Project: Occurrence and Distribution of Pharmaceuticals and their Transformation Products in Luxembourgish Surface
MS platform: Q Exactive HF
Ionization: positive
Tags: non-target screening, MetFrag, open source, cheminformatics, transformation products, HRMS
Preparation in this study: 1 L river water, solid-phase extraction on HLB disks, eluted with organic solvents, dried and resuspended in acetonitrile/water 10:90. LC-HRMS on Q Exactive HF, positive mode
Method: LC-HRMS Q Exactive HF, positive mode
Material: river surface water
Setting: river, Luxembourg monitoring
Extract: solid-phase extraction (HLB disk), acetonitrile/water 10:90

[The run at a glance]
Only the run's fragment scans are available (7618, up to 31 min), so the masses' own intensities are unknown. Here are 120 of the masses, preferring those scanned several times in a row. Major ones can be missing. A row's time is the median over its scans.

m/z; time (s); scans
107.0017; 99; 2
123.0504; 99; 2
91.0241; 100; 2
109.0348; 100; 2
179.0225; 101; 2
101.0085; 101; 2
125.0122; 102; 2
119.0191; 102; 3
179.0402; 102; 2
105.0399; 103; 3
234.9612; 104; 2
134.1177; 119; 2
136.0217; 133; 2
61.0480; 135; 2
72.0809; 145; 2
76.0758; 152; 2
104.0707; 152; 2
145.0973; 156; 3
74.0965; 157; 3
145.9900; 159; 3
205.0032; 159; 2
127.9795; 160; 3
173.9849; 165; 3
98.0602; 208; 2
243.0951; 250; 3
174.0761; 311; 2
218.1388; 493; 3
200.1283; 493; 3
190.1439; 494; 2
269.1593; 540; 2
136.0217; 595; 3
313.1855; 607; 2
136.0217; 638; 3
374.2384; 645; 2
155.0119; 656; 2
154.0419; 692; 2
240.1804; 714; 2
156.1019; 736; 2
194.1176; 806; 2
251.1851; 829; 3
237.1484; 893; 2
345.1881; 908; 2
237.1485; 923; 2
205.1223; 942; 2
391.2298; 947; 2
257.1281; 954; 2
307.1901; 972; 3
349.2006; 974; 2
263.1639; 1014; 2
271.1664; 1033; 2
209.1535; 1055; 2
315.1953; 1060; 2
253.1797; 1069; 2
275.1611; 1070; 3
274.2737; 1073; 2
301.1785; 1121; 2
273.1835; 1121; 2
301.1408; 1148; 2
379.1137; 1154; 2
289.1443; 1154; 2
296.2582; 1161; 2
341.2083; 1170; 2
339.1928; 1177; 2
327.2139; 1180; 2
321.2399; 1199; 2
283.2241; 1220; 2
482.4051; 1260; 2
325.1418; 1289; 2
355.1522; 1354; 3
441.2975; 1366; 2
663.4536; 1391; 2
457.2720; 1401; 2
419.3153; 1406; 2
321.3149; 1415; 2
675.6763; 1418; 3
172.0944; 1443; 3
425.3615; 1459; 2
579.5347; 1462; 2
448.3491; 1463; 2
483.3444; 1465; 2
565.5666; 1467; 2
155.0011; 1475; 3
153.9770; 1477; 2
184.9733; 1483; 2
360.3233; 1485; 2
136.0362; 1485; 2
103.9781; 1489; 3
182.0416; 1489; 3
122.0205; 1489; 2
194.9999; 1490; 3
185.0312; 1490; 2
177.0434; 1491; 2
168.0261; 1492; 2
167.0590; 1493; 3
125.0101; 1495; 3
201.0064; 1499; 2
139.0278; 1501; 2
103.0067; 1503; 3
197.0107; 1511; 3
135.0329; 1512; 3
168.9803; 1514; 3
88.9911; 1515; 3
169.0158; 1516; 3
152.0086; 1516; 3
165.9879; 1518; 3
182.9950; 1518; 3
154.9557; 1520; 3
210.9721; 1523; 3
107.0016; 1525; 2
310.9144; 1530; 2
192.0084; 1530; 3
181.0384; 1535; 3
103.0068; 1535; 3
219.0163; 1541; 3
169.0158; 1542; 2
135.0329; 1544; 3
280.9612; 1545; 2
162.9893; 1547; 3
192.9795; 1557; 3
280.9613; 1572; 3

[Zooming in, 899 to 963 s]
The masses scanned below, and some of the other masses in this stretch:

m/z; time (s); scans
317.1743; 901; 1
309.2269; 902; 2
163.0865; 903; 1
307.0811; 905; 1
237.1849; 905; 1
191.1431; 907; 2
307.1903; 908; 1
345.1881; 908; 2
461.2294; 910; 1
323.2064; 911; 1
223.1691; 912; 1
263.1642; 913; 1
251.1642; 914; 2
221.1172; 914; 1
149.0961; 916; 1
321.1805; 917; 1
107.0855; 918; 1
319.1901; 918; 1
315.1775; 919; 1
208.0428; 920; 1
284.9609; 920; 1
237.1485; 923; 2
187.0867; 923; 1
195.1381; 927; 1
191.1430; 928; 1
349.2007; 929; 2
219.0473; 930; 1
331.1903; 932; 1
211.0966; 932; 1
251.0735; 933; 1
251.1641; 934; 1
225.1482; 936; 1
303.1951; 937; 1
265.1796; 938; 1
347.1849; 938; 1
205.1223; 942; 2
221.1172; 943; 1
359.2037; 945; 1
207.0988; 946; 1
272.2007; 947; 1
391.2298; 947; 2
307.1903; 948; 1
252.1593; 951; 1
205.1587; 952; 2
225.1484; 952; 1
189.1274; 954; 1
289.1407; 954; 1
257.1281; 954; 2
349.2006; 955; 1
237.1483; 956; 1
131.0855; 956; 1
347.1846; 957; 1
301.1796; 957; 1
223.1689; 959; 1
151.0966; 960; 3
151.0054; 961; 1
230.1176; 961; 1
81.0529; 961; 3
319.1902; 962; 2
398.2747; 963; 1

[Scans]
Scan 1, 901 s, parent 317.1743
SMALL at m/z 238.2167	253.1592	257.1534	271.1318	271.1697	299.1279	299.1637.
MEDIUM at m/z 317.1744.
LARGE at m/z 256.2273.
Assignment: Tentative composition C19H25O4+. Much of the strong signal is not assigned to this ion.

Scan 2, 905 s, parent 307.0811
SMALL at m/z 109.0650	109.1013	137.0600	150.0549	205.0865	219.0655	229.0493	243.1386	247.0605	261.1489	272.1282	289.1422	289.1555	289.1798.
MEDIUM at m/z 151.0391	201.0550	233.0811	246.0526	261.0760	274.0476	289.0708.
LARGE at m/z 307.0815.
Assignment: Likely formula C15H14O7 ([M+H]+, ion C15H15O7+). Estimated probability 0.84.
Fragment ions:
- m/z 307.0815 C15H15O7+ (precursor)
- m/z 289.0708 C15H13O6+ (loss of H2O)
- m/z 274.0476 C14H10O6+•
- m/z 261.0760 C14H13O5+ (loss of CH2O2)
- m/z 247.0605 C13H11O5+ (loss of C2H4O2)
- m/z 246.0526 C13H10O5+•
- m/z 233.0811 C13H13O4+ (loss of C2H2O3)
- m/z 229.0493 C13H9O4+ (loss of C2H6O3)
- m/z 219.0655 C12H11O4+ (loss of C3H4O3)
- m/z 205.0865 C12H13O3+
- m/z 201.0550 C12H9O3+
- m/z 151.0391 C8H7O3+
- m/z 137.0600 C8H9O2+
- m/z 109.0650 C7H9O+

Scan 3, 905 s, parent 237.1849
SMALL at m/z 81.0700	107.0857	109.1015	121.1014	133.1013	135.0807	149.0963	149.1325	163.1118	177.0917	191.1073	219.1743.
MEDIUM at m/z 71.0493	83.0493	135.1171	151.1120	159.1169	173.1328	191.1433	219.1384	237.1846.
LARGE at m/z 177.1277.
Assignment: Likely formula C15H24O2 ([M+H]+, ion C15H25O2+). Estimated probability 0.79.
Fragment ions:
- m/z 237.1846 C15H25O2+ (precursor)
- m/z 219.1743 C15H23O+ (loss of H2O)
- m/z 191.1433 C13H19O+ (loss of C2H6O)
- m/z 177.1277 C12H17O+ (loss of C3H8O)
- m/z 173.1328 C13H17+
- m/z 163.1118 C11H15O+ (loss of C4H10O)
- m/z 159.1169 C12H15+
- m/z 151.1120 C10H15O+ (loss of C5H10O)
- m/z 149.1325 C11H17+ (loss of C4H8O2)
- m/z 149.0963 C10H13O+ (loss of C5H12O)
- m/z 135.1171 C10H15+
- m/z 135.0807 C9H11O+
- m/z 133.1013 C10H13+
- m/z 121.1014 C9H13+
- m/z 109.1015 C8H13+
- m/z 107.0857 C8H11+
- m/z 83.0493 C5H7O+
- m/z 81.0700 C6H9+
- m/z 71.0493 C4H7O+

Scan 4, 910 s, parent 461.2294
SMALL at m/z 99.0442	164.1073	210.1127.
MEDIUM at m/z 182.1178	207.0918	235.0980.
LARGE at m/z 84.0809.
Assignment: Composition C25H29N6O3+; not identified further. Estimated probability 0.96.
Fragment ions:
- m/z 235.0980 C14H11N4+
- m/z 210.1127 C11H16NO3+
- m/z 207.0918 C14H11N2+
- m/z 182.1178 C10H16NO2+
- m/z 164.1073 C10H14NO+
- m/z 99.0442 C5H7O2+
- m/z 84.0809 C5H10N+

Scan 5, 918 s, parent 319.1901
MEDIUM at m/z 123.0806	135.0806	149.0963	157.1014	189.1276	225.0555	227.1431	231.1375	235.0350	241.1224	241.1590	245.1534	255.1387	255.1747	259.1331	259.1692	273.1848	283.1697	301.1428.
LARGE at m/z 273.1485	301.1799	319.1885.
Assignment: Neutral losses: H2O to 301.1799, 2 H2O to 283.1697, CH2O2 to 273.1848, C2H6O to 273.1485. Low-mass fragments fit 157.1014 C12H13+, 149.0963 C10H13O+, 135.0806 C9H11O+, 123.0806 C8H11O+.

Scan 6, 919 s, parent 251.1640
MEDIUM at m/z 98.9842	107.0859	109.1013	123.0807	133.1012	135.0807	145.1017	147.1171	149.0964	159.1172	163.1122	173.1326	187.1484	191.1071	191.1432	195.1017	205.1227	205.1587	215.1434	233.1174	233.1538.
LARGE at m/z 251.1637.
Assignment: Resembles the [M+H]+ spectrum of a known compound (CC(C(=O)O)=C1CCC2(C)CCC(=O)C(C)C2C1=O, m/z 265.1434); the precursor differs by +H2 -O. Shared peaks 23, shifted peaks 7. So [M+H]+ of C15H22O3. The formula is firmer than the structure.
Fragment ions:
- m/z 251.1637 C15H23O3+ (precursor)
- m/z 233.1538 C15H21O2+ (loss of H2O)
- m/z 215.1434 C15H19O+ (loss of 2 H2O)
- m/z 205.1587 C14H21O+ (loss of CH2O2)
- m/z 205.1227 C13H17O2+ (loss of C2H6O)
- m/z 191.1432 C13H19O+ (loss of C2H4O2)
- m/z 191.1071 C12H15O2+ (loss of C3H8O)
- m/z 187.1484 C14H19+ (loss of CH2O2 + H2O)
- m/z 173.1326 C13H17+ (loss of C2H6O3)
- m/z 163.1122 C11H15O+ (loss of C4H8O2)
- m/z 159.1172 C12H15+ (loss of C3H8O3)
- m/z 149.0964 C10H13O+
- m/z 147.1171 C11H15+
- m/z 145.1017 C11H13+
- m/z 135.0807 C9H11O+
- m/z 133.1012 C10H13+
- m/z 123.0807 C8H11O+
- m/z 109.1013 C8H13+
- m/z 107.0859 C8H11+

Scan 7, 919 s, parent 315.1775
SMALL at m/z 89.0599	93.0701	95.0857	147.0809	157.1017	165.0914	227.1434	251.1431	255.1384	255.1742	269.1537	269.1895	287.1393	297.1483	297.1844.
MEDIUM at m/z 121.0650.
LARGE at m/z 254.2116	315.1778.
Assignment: Low-mass fragments fit 121.0650 C8H9O+, 89.0599 C4H9O2+.

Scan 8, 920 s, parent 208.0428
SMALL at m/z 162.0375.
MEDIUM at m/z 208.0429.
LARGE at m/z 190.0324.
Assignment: Likely formula C10H9NO2S ([M+H]+, ion C10H10NO2S+). Estimated probability 0.91.
Fragment ions:
- m/z 208.0429 C10H10NO2S+ (precursor)
- m/z 190.0324 C10H8NOS+ (loss of H2O)

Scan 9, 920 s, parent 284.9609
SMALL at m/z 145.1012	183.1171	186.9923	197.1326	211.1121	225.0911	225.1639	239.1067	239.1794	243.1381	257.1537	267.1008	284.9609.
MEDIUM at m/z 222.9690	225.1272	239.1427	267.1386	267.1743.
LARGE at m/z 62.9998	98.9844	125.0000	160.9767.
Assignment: [M+H]+ of C6H12Cl3O4P; best candidate, uncertain: Tris(2-chloroethyl) phosphate, O=P(OCCCl)(OCCCl)OCCCl. Estimated probability 0.69.
Possible structures for C6H12Cl3O4P [M+H]+ (probability):
- Tris(2-chloroethyl) phosphate, O=P(OCCCl)(OCCCl)OCCCl: 69%
- something else: 31%

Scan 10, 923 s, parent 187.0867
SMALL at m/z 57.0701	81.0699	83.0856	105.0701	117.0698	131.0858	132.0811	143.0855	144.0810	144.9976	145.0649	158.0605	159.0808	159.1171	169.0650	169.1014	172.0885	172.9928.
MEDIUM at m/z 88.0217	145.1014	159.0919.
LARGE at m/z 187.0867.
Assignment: Likely formula C11H10N2O ([M+H]+, ion C11H11N2O+).

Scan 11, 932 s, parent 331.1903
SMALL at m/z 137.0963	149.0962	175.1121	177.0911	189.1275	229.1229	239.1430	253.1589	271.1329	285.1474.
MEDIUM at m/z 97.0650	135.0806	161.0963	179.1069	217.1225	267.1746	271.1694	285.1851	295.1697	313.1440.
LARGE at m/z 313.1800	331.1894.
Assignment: Composition C20H27O4+; not identified further. Estimated probability 0.99.
Fragment ions:
- m/z 331.1894 C20H27O4+ (precursor)
- m/z 313.1800 C20H25O3+ (loss of H2O)
- m/z 295.1697 C20H23O2+ (loss of 2 H2O)
- m/z 285.1851 C19H25O2+ (loss of CH2O2)
- m/z 271.1694 C18H23O2+ (loss of C2H4O2)
- m/z 271.1329 C17H19O3+ (loss of C3H8O)
- m/z 267.1746 C19H23O+ (loss of CH2O2 + H2O)
- m/z 253.1589 C18H21O+ (loss of C2H6O3)
- m/z 239.1430 C17H19O+ (loss of C3H8O3)
- m/z 229.1229 C15H17O2+
- m/z 217.1225 C14H17O2+
- m/z 189.1275 C13H17O+
- m/z 179.1069 C11H15O2+
- m/z 177.0911 C11H13O2+
- m/z 175.1121 C12H15O+
- m/z 161.0963 C11H13O+
- m/z 149.0962 C10H13O+
- m/z 137.0963 C9H13O+
- m/z 135.0806 C9H11O+
- m/z 97.0650 C6H9O+

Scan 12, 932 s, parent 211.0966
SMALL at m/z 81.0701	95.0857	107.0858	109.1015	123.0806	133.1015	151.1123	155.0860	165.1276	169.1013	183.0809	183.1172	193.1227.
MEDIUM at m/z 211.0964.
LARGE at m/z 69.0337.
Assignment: Composition C11H15O4+; not identified further. Estimated probability 0.97.
Fragment ions:
- m/z 211.0964 C11H15O4+ (precursor)
- m/z 133.1015 C10H13+ (loss of CH2O4)
- m/z 109.1015 C8H13+
- m/z 69.0337 C4H5O+

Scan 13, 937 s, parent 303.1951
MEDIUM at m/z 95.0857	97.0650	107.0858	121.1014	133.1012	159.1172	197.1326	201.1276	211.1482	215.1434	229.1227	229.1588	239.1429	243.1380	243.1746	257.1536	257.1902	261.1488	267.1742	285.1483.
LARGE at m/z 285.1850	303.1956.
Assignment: Composition C19H27O3+; not identified further. Estimated probability 1.00.
Fragment ions:
- m/z 303.1956 C19H27O3+ (precursor)
- m/z 285.1850 C19H25O2+ (loss of H2O)
- m/z 267.1742 C19H23O+ (loss of 2 H2O)
- m/z 261.1488 C16H21O3+ (loss of C3H6)
- m/z 257.1902 C18H25O+ (loss of CH2O2)
- m/z 257.1536 C17H21O2+ (loss of C2H6O)
- m/z 243.1746 C17H23O+ (loss of C2H4O2)
- m/z 243.1380 C16H19O2+ (loss of C3H8O)
- m/z 239.1429 C17H19O+
- m/z 229.1588 C16H21O+ (loss of C3H6O2)
- m/z 229.1227 C15H17O2+ (loss of C4H10O)
- m/z 215.1434 C15H19O+ (loss of C4H8O2)
- m/z 211.1482 C16H19+ (loss of C3H8O3)
- m/z 201.1276 C14H17O+
- m/z 197.1326 C15H17+
- m/z 159.1172 C12H15+
- m/z 133.1012 C10H13+
- m/z 121.1014 C9H13+
- m/z 107.0858 C8H11+
- m/z 97.0650 C6H9O+
- m/z 95.0857 C7H11+

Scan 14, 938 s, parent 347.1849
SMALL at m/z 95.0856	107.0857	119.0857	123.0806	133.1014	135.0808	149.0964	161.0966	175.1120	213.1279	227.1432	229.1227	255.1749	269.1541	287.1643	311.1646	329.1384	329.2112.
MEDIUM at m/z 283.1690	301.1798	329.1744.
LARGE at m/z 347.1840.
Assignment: Composition C20H27O5+; not identified further. Estimated probability 1.00.
Fragment ions:
- m/z 347.1840 C20H27O5+ (precursor)
- m/z 329.1744 C20H25O4+ (loss of H2O)
- m/z 311.1646 C20H23O3+ (loss of 2 H2O)
- m/z 301.1798 C19H25O3+ (loss of CH2O2)
- m/z 287.1643 C18H23O3+ (loss of C2H4O2)
- m/z 283.1690 C19H23O2+ (loss of CH2O2 + H2O)
- m/z 269.1541 C18H21O2+ (loss of C2H6O3)
- m/z 255.1749 C18H23O+ (loss of C2H4O4)
- m/z 229.1227 C15H17O2+
- m/z 227.1432 C16H19O+
- m/z 213.1279 C15H17O+
- m/z 175.1120 C12H15O+
- m/z 161.0966 C11H13O+
- m/z 149.0964 C10H13O+
- m/z 135.0808 C9H11O+
- m/z 133.1014 C10H13+
- m/z 123.0806 C8H11O+
- m/z 119.0857 C9H11+
- m/z 107.0857 C8H11+
- m/z 95.0856 C7H11+

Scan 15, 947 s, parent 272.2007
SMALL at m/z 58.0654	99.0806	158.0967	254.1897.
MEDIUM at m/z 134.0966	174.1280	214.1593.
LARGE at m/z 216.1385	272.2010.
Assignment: Likely formula C18H25NO ([M+H]+, ion C18H26NO+). Estimated probability 0.92.
Fragment ions:
- m/z 272.2010 C18H26NO+ (precursor)
- m/z 254.1897 C18H24N+ (loss of H2O)
- m/z 216.1385 C14H18NO+ (loss of C4H8)
- m/z 214.1593 C15H20N+ (loss of C3H6O)
- m/z 174.1280 C12H16N+ (loss of C6H10O)
- m/z 158.0967 C11H12N+
- m/z 134.0966 C9H12N+
- m/z 99.0806 C6H11O+
- m/z 58.0654 C3H8N+

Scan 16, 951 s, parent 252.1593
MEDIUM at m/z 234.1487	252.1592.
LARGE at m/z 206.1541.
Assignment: Likely formula C14H21NO3 ([M+H]+, ion C14H22NO3+). Estimated probability 0.93.
Fragment ions:
- m/z 252.1592 C14H22NO3+ (precursor)
- m/z 234.1487 C14H20NO2+ (loss of H2O)
- m/z 206.1541 C13H20NO+ (loss of CH2O2)
Possible structures for C14H21NO3 [M+H]+ (probability):
- CC(C)CC(NCCc1ccc(O)cc1)C(=O)O: 10%
- 8-(5-hydroxy-6-methyl-2-pyridinyl)octanoic acid, Cc1nc(CCCCCCCC(=O)O)ccc1O: 6%
- 2-[(2-hydroxy-2-phenylethyl)amino]-4-methylpentanoic acid, CC(C)CC(NCC(O)c1ccccc1)C(=O)O: 5%
- something else: 79%

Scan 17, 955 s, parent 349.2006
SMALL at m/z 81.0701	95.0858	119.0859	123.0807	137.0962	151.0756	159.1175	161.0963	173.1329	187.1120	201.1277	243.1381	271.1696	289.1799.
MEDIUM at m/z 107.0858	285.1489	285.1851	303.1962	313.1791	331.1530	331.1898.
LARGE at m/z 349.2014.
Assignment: Composition C20H29O5+; not identified further. Estimated probability 1.00.
Fragment ions:
- m/z 349.2014 C20H29O5+ (precursor)
- m/z 331.1898 C20H27O4+ (loss of H2O)
- m/z 313.1791 C20H25O3+ (loss of 2 H2O)
- m/z 303.1962 C19H27O3+ (loss of CH2O2)
- m/z 289.1799 C18H25O3+ (loss of C2H4O2)
- m/z 285.1851 C19H25O2+ (loss of CH2O2 + H2O)
- m/z 285.1489 C18H21O3+
- m/z 271.1696 C18H23O2+ (loss of C2H6O3)
- m/z 243.1381 C16H19O2+
- m/z 201.1277 C14H17O+
- m/z 187.1120 C13H15O+
- m/z 173.1329 C13H17+
- m/z 161.0963 C11H13O+
- m/z 159.1175 C12H15+
- m/z 151.0756 C9H11O2+
- m/z 137.0962 C9H13O+
- m/z 123.0807 C8H11O+
- m/z 119.0859 C9H11+
- m/z 107.0858 C8H11+
- m/z 95.0858 C7H11+
- m/z 81.0701 C6H9+

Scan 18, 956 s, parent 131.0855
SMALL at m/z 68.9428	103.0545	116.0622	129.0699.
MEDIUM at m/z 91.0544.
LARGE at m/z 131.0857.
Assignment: Composition C10H11+; not identified further. Estimated probability 1.00.
Fragment ions:
- m/z 131.0857 C10H11+ (precursor)
- m/z 116.0622 C9H8+•
- m/z 103.0545 C8H7+ (loss of C2H4)
- m/z 91.0544 C7H7+ (loss of C3H4)

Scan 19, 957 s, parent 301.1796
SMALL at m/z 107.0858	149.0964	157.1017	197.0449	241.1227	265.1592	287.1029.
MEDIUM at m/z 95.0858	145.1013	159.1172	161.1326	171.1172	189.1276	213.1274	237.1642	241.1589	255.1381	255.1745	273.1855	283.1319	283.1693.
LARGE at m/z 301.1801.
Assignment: Composition C19H25O3+; not identified further. Estimated probability 1.00.
Fragment ions:
- m/z 301.1801 C19H25O3+ (precursor)
- m/z 283.1693 C19H23O2+ (loss of H2O)
- m/z 273.1855 C18H25O2+ (loss of CO)
- m/z 265.1592 C19H21O+ (loss of 2 H2O)
- m/z 255.1745 C18H23O+ (loss of CH2O2)
- m/z 255.1381 C17H19O2+ (loss of C2H6O)
- m/z 241.1589 C17H21O+ (loss of C2H4O2)
- m/z 241.1227 C16H17O2+ (loss of C3H8O)
- m/z 237.1642 C18H21+ (loss of CH2O2 + H2O)
- m/z 213.1274 C15H17O+ (loss of C4H8O2)
- m/z 189.1276 C13H17O+
- m/z 171.1172 C13H15+
- m/z 161.1326 C12H17+
- m/z 159.1172 C12H15+
- m/z 157.1017 C12H13+
- m/z 149.0964 C10H13O+
- m/z 145.1013 C11H13+
- m/z 107.0858 C8H11+
- m/z 95.0858 C7H11+

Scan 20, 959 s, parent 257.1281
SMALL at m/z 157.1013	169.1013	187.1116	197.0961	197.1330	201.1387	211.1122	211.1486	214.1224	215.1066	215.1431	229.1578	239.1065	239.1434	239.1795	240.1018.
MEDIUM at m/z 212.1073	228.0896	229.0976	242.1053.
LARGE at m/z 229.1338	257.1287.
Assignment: Composition C15H17N2O2+; not identified further. Estimated probability 1.00.
Fragment ions:
- m/z 257.1287 C15H17N2O2+ (precursor)
- m/z 242.1053 C14H14N2O2+•
- m/z 240.1018 C15H14NO2+ (loss of NH3)
- m/z 229.1338 C14H17N2O+ (loss of CO)
- m/z 229.0976 C13H13N2O2+ (loss of C2H4)
- m/z 228.0896 C13H12N2O2+•
- m/z 215.1066 C14H15O2+ (loss of CH2N2)
- m/z 214.1224 C14H16NO+ (loss of HNCO)
- m/z 212.1073 C14H14NO+ (loss of CH3NO)
- m/z 201.1387 C13H17N2+ (loss of C2O2)
- m/z 187.1116 C13H15O+ (loss of C2H2N2O)
- m/z 169.1013 C13H13+ (loss of C2H4N2O2)
- m/z 157.1013 C12H13+

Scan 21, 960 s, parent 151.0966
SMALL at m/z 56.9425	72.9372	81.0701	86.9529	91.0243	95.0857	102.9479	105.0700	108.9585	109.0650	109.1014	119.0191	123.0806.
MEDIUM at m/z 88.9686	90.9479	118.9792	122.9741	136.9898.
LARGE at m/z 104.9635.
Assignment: Likely formula C6H14O4 ([M+H]+, ion C6H15O4+). Much of the strong signal is not assigned to this ion.

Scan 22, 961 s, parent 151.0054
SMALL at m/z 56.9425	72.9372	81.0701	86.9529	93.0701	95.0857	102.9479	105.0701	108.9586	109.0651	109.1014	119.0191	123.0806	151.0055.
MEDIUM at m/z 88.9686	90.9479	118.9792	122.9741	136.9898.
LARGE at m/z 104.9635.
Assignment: Likely inorganic or metal-containing ion. Estimated probability 0.80.

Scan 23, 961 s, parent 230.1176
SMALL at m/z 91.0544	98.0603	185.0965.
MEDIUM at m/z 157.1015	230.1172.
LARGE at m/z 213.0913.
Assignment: Composition C14H16NO2+; not identified further. Estimated probability 0.99.
Fragment ions:
- m/z 230.1172 C14H16NO2+ (precursor)
- m/z 213.0913 C14H13O2+ (loss of NH3)
- m/z 185.0965 C13H13O+ (loss of CH3NO)
- m/z 157.1015 C12H13+ (loss of C2H3NO2)

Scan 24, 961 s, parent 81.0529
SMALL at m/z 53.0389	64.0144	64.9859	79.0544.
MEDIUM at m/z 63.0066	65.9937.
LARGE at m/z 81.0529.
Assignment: Tentative composition C5H6N+. The selected precursor is its M+1 isotope peak.

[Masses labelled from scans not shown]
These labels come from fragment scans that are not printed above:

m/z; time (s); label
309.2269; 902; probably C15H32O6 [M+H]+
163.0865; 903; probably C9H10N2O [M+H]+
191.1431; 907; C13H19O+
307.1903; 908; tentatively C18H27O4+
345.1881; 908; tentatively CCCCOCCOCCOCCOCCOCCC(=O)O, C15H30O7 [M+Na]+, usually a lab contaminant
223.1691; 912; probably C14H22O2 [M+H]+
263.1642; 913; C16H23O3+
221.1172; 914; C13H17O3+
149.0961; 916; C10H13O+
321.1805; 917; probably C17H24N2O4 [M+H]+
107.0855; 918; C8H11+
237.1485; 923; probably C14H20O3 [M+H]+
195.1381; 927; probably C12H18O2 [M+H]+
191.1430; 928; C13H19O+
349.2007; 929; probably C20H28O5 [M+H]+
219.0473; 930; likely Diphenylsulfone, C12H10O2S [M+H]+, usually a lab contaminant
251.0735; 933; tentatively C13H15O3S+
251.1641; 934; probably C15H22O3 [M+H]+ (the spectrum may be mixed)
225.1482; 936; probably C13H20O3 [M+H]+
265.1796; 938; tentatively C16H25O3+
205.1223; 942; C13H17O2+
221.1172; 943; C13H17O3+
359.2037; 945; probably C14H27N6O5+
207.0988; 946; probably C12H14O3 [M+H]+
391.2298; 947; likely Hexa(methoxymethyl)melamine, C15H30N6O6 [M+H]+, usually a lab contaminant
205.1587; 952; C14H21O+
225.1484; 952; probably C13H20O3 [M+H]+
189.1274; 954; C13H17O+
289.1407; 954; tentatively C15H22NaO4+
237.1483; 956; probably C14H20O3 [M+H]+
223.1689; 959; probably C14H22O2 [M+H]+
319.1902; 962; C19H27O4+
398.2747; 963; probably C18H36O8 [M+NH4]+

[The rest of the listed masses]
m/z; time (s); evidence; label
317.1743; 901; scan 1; tentatively C19H25O4+ (the spectrum may be mixed)
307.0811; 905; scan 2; probably C15H14O7 [M+H]+
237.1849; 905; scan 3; probably C15H24O2 [M+H]+
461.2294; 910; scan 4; C25H29N6O3+
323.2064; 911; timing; probably [M+H]+ of the molecule that gives 345.1881 (tentatively CCCCOCCOCCOCCOCCOCCC(=O)O), usually a lab contaminant
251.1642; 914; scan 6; probably C15H22O3 [M+H]+
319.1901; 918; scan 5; unknown
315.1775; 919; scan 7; unknown
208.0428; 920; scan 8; probably C10H9NO2S [M+H]+
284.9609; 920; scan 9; tentatively Tris(2-chloroethyl) phosphate, C6H12Cl3O4P [M+H]+, usually a lab contaminant
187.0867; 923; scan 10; probably C11H10N2O [M+H]+
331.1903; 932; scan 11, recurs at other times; C20H27O4+ (perhaps background, or a peak's tail)
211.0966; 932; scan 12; C11H15O4+
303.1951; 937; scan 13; C19H27O3+
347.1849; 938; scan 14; C20H27O5+
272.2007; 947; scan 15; probably C18H25NO [M+H]+
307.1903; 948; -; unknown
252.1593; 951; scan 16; probably C14H21NO3 [M+H]+
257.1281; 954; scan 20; C15H17N2O2+
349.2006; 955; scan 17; C20H29O5+
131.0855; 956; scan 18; C10H11+
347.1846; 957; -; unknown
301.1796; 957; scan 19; C19H25O3+
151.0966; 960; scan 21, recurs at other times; probably C6H14O4 [M+H]+ (the spectrum may be mixed) (perhaps background, or a peak's tail)
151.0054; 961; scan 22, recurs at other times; probably an inorganic or metal-containing ion (perhaps background, or a peak's tail)
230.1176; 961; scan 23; C14H16NO2+
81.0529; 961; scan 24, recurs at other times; perhaps an isotope peak of C5H6N+ (perhaps background, or a peak's tail)

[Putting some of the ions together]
- At 908 s, 2 masses probably come from one molecule, tentatively CCCCOCCOCCOCCOCCOCCC(=O)O (C15H30O7), usually a lab contaminant: 345.1881 [M+Na]+ and 323.2064 [M+H]+.